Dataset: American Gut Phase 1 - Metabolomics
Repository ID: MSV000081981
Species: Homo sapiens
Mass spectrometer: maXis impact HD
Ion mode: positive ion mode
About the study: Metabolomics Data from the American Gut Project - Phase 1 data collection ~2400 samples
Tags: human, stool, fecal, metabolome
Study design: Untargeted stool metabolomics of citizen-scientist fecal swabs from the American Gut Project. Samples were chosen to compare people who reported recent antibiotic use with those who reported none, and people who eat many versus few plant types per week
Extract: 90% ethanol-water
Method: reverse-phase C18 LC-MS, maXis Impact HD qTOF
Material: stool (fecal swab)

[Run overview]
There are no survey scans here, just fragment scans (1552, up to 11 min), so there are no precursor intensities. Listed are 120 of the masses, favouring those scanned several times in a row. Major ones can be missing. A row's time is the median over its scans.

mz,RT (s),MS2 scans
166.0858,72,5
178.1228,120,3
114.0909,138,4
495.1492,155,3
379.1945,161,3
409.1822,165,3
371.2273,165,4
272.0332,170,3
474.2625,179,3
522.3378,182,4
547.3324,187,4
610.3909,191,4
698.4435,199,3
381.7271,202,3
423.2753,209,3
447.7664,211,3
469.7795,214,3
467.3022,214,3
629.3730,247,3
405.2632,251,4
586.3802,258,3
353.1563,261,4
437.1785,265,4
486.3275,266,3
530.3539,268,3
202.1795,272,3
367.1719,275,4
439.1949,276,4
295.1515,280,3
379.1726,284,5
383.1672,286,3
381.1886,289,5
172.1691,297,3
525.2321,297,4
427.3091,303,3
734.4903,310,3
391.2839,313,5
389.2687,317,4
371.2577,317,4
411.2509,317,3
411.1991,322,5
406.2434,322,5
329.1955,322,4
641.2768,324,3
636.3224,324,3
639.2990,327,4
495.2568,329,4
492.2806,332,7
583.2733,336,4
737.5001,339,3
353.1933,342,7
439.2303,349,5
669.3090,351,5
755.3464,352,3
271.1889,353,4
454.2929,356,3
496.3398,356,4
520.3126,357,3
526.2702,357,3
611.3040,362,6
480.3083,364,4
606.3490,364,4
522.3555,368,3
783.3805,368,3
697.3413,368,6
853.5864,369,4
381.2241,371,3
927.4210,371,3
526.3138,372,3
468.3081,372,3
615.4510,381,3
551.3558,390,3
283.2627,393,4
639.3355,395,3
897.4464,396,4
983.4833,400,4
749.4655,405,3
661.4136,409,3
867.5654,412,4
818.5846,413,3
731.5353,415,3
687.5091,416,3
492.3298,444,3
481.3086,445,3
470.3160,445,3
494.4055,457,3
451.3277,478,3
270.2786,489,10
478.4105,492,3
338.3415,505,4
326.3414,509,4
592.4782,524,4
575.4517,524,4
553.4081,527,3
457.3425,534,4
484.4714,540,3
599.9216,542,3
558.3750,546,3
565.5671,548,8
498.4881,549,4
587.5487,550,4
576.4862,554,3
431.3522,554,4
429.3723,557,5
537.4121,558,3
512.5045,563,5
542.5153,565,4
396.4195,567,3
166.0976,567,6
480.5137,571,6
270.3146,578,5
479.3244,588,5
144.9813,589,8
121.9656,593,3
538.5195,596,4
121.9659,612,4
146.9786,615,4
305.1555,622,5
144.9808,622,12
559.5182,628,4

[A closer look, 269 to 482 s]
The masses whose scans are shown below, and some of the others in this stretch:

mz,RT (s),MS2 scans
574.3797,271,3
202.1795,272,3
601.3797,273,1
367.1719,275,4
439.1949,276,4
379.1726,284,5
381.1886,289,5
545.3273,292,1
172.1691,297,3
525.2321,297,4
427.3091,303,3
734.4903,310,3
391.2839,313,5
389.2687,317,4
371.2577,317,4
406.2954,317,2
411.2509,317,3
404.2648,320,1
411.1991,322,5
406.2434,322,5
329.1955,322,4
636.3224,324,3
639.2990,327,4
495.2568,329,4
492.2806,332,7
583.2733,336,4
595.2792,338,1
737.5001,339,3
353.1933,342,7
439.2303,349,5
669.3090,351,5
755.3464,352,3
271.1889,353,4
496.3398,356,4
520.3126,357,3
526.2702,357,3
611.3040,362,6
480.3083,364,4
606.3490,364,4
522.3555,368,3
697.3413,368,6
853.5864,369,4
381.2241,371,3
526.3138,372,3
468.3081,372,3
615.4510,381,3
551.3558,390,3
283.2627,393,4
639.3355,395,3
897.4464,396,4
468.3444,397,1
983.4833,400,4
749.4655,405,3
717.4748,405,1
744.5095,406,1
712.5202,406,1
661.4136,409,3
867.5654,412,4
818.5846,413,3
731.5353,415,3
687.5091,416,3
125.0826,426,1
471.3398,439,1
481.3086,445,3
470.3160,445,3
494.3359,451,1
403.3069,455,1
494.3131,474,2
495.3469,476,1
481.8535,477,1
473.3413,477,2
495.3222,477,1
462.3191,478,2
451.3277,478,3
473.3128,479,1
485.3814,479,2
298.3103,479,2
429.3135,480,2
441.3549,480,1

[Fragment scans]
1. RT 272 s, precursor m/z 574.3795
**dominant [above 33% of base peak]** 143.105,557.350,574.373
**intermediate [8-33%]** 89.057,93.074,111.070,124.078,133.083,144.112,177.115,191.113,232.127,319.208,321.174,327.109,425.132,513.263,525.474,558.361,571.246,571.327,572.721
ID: Losses from the precursor: NH3 to 557.350. Small ions: 144.112 C6H14N3O+.

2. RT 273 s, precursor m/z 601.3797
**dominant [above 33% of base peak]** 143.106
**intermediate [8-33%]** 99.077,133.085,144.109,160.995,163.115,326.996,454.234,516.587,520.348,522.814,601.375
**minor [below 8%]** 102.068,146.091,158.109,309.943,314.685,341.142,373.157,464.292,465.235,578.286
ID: Tentative composition C28H57O13+.
Peak formulas, by exact mass:
- m/z 601.375 C28H57O13+ precursor
- m/z 341.142 C13H25O10+
- m/z 143.106 C8H15O2+
- m/z 133.085 C6H13O3+
Candidates for C28H56O13 [M+H]+, with the chance of each:
- CCC(C)(C)C(=O)OCCOCCOCCOCCOCCOCCOCCOCCOCCOCCOCCO 8%
- CCCCCC(=O)OCCOCCOCCOCCOCCOCCOCCOCCOCCOCCOCCO 4%
- something else 88%

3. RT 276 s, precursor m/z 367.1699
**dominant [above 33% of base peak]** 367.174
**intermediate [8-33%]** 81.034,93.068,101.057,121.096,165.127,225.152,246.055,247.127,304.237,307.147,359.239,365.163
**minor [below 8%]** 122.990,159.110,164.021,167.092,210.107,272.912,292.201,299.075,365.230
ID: Losses from the precursor: C2H4O2 to 307.147. Small ions: 121.096 C4H13N2O2+, 81.034 C5H5O+.

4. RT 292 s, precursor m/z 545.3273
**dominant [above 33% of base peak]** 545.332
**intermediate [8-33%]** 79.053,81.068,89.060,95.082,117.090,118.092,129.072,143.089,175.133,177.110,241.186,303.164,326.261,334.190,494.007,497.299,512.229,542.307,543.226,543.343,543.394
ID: Small ions: 89.060 C4H9O2+, 79.053 C6H7+.

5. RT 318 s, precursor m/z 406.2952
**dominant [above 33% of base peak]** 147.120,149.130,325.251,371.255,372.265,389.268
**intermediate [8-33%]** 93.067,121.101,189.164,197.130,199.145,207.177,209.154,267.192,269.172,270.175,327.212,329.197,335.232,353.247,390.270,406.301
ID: Composition C24H40NO4+; not identified further. A better scan would help confirm this.
Peak formulas, by exact mass:
- m/z 389.268 C24H37O4+ loss of NH3
- m/z 372.265 C24H36O3+•
- m/z 371.255 C24H35O3+ loss of H2O + NH3
- m/z 353.247 C24H33O2+ loss of 2 H2O + NH3
- m/z 325.251 C23H33O+
- m/z 209.154 C13H21O2+
- m/z 189.164 C14H21+
- m/z 121.101 C9H13+
Candidates for C24H36O4 [M+NH4]+, with the chance of each:
- 3,12-Diketocholanic acid, CC(CCC(=O)O)C1CCC2C3CCC4CC(=O)CCC4(C)C3CC(=O)C12C 22%
- 3,7-Diketocholanic acid, CC(CCC(=O)O)C1CCC2C3C(=O)CC4CC(=O)CCC4(C)C3CCC12C 7%
- 3,6-Diketocholanic acid, CC(CCC(=O)O)C1CCC2C3CC(=O)C4CC(=O)CCC4(C)C3CCC12C 6%
- CC(CCCO)C1CCC2C3C(=O)CC4CC(=O)CCC4(C)C3CC(=O)C12C 3%
- something else 62%

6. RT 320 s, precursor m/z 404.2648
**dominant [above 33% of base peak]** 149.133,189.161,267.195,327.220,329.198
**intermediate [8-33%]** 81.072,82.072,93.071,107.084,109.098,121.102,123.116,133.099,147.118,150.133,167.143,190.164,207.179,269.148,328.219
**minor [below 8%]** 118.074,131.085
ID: Tentative composition C20H38NO7+. A better scan would help confirm this.

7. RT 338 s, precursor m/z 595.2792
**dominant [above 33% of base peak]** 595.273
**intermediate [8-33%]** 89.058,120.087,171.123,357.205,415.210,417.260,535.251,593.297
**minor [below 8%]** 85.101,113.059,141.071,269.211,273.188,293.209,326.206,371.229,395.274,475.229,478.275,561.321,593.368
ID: Small ions: 141.071 C11H9+, 85.101 C6H13+.

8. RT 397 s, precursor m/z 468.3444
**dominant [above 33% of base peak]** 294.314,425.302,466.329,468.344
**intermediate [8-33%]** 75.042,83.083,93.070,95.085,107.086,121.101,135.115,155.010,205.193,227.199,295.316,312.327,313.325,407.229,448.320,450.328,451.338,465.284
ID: Composition C23H51NO6P+; not identified further.

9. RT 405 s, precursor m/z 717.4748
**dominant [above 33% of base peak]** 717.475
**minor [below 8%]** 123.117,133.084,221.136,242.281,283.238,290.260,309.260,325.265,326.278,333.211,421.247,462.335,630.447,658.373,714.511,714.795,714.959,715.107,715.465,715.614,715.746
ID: Tentative composition C38H69O12+. A better scan would help confirm this.

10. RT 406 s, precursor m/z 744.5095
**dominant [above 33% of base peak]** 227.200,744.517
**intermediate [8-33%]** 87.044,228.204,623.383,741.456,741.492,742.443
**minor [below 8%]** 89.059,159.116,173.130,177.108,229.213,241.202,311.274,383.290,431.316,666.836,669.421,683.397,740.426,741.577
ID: Small ions: 159.116 C12H15+, 89.059 C4H9O2+, 87.044 C4H7O2+.

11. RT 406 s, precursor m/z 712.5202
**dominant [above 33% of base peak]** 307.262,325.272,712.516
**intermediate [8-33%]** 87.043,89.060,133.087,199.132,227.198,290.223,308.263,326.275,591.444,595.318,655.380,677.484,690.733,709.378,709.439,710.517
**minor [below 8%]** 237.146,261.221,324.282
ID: Tentative composition C36H74NO12+. A better scan would help confirm this.

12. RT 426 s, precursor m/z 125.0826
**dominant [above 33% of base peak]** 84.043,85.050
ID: Ion C5H9N4+, likely [M+H]+ of C5H8N4; structure open. A better scan would help confirm this.

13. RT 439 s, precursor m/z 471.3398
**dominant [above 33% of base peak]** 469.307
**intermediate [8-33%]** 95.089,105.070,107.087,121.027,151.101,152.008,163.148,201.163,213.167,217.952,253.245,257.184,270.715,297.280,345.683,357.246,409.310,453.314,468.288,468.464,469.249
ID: Small ions: 163.148 C12H19+, 105.070 C8H9+.

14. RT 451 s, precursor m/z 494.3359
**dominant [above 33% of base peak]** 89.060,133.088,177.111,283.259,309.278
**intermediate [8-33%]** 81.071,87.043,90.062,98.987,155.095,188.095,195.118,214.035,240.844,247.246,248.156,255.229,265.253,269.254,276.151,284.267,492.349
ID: Small ions: 89.060 C4H9O2+, 87.043 C4H7O2+.

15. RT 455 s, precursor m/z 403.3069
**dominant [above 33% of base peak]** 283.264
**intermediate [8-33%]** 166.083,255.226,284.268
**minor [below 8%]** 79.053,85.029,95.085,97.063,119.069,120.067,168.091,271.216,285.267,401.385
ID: Composition C22H43O6+; not identified further. A better scan would help confirm this.
Peak formulas, by exact mass:
- m/z 283.264 C18H35O2+
- m/z 119.069 C5H11O3+
- m/z 95.085 C7H11+
- m/z 85.029 C4H5O2+
Candidates for C22H42O6 [M+H]+, with the chance of each:
- Span 40, CCCCCCCCCCCCCCCC(=O)OCC(O)C1OCC(O)C1O 27%
- 2-[2-(2-hexadecanoyloxyethoxy)ethoxy]acetic acid, CCCCCCCCCCCCCCCC(=O)OCCOCCOCC(=O)O 5%
- something else 68%

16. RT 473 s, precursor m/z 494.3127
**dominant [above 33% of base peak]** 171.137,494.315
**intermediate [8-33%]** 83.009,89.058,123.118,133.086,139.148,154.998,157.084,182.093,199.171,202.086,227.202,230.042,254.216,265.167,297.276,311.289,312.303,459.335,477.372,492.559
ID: Small ions: 139.148 C10H19+.

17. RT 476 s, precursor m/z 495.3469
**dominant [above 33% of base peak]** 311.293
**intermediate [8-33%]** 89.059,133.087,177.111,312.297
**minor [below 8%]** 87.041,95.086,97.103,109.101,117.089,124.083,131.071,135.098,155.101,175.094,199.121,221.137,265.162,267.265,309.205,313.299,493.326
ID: Small ions: 133.087 C6H13O3+, 89.059 C4H9O2+.

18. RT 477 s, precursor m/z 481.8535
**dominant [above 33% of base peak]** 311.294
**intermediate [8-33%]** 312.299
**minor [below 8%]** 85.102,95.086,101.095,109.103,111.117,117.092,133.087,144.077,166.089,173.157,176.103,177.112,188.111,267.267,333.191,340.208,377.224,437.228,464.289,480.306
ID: Small ions: 133.087 C6H13O3+, 117.092 C6H13O2+, 95.086 C7H11+, 85.102 C6H13+.

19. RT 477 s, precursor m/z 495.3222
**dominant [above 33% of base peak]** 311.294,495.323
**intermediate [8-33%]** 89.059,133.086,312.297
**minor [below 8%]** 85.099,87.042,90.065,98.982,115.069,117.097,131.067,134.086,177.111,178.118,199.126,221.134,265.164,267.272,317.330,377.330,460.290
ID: Small ions: 133.086 C6H13O3+, 89.059 C4H9O2+.

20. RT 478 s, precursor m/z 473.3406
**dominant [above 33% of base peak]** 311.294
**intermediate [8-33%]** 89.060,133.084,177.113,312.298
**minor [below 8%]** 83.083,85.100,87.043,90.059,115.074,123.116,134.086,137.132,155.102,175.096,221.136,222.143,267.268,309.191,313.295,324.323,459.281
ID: [M+Na]+ of C31H46O2; a weak lead is Phylloquinone, CC(=CCC1=C(C)C(=O)c2ccccc2C1=O)CCCC(C)CCCC(C)CCCC(C)C or something close to it. A better scan would help confirm this.
Peak formulas, by exact mass:
- m/z 311.294 C20H39O2+
- m/z 137.132 C10H17+
- m/z 87.043 C4H7O2+

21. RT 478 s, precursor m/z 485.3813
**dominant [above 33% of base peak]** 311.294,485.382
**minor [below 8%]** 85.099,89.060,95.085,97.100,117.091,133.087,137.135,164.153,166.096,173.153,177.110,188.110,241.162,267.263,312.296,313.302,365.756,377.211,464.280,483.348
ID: Tentative composition C28H53O6+. A better scan would help confirm this.
Peak formulas, by exact mass:
- m/z 485.382 C28H53O6+ precursor
- m/z 311.294 C20H39O2+
- m/z 95.085 C7H11+
Candidates for C28H52O6 [M+H]+, with the chance of each:
- C=C(C)C(=O)OCCOCCOCCOC(=O)CCCCCCCCCCCCCCCCC 15%
- something else 85%

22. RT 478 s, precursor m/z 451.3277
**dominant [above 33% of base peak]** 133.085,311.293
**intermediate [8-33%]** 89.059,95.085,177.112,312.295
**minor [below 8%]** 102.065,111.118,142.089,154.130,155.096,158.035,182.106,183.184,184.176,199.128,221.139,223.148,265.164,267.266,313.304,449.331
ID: Small ions: 102.065 C3H8N3O+, 95.085 C7H11+, 89.059 C4H9O2+. Candidate ion formulas, none certain: C23H47O8+, score 0.43.

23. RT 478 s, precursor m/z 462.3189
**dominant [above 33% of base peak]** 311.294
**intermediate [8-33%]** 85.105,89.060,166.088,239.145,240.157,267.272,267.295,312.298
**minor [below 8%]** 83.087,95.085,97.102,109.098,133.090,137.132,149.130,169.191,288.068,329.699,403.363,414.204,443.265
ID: Tentative composition C27H44NO5+. A better scan would help confirm this.
Peak formulas, by exact mass:
- m/z 311.294 C20H39O2+
- m/z 137.132 C10H17+
- m/z 97.102 C7H13+
- m/z 95.085 C7H11+
Candidates for C27H40O5 [M+NH4]+, with the chance of each:
- Nummularogenin, CC1CCC2(OC1)OC1CC3C4CCC5CC(O)C(=O)CC5(C)C4CC(=O)C3(C)C1C2C 7%
- CC1CCC2(OC1)OC1CC3C4CCC5CC(O)CCC5(C)C4C(=O)C(=O)C3(C)C1C2C 6%
- Kammogenin, CC1CCC2(OC1)OC1CC3C4CC=C5CC(O)C(O)CC5(C)C4CC(=O)C3(C)C1C2C 5%
- CC1COC2(OC3CC4C5CCC6CC(O)CCC6(C)C5CC(=O)C4(C)C3C2C)C(=O)C1 3%
- something else 79%

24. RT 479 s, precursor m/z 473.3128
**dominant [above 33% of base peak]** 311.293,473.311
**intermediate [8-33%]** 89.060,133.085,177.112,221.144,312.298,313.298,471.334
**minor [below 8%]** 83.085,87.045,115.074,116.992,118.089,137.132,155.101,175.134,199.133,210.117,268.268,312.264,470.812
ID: Tentative composition C25H45O8+. A better scan would help confirm this.
Peak formulas, by exact mass:
- m/z 473.311 C25H45O8+ precursor
- m/z 311.293 C20H39O2+
- m/z 177.112 C8H17O4+
- m/z 133.085 C6H13O3+
- m/z 89.060 C4H9O2+
- m/z 83.085 C6H11+

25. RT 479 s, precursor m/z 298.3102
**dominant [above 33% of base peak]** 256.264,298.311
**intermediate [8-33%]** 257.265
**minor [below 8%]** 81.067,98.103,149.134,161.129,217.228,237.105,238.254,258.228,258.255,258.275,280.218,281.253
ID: Ion C19H40NO+, likely [M+H]+ of C19H39NO; structure open. A better scan would help confirm this.
Peak formulas, by exact mass:
- m/z 298.311 C19H40NO+ precursor
- m/z 256.264 C16H34NO+ loss of C3H6
Candidates for C19H39NO [M+H]+, with the chance of each:
- Hexadecanoic acid propylamide, CCCCCCCCCCCCCCCC(=O)NCCC 26%
- Palmitoylisopropylamide, CCCCCCCCCCCCCCCC(=O)NC(C)C 6%
- something else 68%

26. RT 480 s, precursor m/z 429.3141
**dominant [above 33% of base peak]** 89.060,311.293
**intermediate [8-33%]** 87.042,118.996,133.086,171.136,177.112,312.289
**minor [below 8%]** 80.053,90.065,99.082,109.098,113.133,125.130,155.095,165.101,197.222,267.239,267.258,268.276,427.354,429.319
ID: Tentative composition C26H41N2O3+. A better scan would help confirm this.

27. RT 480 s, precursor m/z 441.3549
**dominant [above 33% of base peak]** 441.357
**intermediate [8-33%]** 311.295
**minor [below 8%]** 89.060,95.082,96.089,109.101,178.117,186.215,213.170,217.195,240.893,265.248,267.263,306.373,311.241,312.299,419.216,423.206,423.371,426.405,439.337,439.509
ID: Tentative composition C26H49O5+. A better scan would help confirm this.

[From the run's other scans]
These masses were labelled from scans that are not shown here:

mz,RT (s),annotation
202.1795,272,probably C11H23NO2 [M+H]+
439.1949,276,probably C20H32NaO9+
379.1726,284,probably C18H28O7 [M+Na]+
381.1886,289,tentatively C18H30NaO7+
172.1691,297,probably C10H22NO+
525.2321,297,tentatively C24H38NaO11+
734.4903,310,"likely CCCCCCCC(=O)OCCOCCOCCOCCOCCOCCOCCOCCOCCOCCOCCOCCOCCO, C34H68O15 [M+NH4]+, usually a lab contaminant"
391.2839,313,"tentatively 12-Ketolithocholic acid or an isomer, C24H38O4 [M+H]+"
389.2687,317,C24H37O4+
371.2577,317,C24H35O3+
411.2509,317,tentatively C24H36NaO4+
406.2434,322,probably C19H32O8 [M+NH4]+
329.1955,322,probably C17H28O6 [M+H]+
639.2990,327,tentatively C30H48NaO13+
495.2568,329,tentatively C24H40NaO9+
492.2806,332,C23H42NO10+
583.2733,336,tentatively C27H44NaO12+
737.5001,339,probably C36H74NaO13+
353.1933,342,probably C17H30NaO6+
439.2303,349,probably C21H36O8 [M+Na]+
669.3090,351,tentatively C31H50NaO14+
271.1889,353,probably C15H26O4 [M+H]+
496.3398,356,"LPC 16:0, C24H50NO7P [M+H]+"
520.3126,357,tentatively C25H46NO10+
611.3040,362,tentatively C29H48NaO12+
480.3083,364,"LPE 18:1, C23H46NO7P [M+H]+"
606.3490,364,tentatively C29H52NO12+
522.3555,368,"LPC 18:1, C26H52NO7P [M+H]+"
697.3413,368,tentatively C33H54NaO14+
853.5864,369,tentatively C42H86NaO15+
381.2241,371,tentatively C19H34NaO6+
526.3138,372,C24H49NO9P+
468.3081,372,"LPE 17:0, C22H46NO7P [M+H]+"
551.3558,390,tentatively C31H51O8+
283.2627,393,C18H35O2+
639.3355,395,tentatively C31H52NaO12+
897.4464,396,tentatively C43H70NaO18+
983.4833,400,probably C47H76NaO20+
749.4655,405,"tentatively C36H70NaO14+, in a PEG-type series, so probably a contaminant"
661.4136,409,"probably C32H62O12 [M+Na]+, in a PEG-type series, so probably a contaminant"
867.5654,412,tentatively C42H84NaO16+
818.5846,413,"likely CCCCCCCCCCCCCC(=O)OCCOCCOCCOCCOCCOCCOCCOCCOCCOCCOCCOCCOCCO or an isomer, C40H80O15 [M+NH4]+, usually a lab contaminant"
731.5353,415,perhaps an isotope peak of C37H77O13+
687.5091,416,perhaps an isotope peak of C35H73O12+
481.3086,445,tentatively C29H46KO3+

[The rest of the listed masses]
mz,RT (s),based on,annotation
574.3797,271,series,"probably a PEG-type polymer or detergent, in a series 44.026 Da apart in neutral mass"
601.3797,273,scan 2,tentatively C28H57O13+
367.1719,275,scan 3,unassigned
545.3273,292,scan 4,unassigned
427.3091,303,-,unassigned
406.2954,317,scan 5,probably C24H40NO4+
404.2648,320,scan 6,tentatively C20H38NO7+
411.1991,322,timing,probably [M+Na]+ of the molecule that gives 406.2434 (C19H32O8)
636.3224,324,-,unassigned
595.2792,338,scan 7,unassigned
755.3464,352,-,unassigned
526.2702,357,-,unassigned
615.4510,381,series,"probably a PEG-type polymer or detergent, in a series 44.026 Da apart in neutral mass"
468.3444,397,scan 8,probably C23H51NO6P+
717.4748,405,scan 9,tentatively C38H69O12+
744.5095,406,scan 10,unassigned
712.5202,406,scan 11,tentatively C36H74NO12+
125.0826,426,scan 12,probably C5H8N4 [M+H]+
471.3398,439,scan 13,unassigned
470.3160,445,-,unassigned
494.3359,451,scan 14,unassigned
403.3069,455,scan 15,probably C22H43O6+
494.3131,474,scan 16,unassigned
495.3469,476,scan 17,unassigned
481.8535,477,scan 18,unassigned
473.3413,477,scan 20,"tentatively Phylloquinone or an isomer, C31H46O2 [M+Na]+"
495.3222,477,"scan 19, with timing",probably [M+2Na-H]+ of the molecule that gives 473.3413 (tentatively Phylloquinone or an isomer)
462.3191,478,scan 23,tentatively C27H44NO5+
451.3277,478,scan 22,unassigned
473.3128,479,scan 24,tentatively C25H45O8+
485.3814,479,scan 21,tentatively C28H53O6+
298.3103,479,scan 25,probably C19H39NO [M+H]+
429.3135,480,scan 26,tentatively C26H41N2O3+
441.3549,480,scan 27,tentatively C26H49O5+

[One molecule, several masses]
- At 322 s, 2 masses probably come from one molecule, C19H32O8: 406.2434 [M+NH4]+ and 411.1991 [M+Na]+.
- At 477 s, 2 masses probably come from one molecule, tentatively Phylloquinone or an isomer (C31H46O2): 473.3413 [M+Na]+ and 495.3222 [M+2Na-H]+.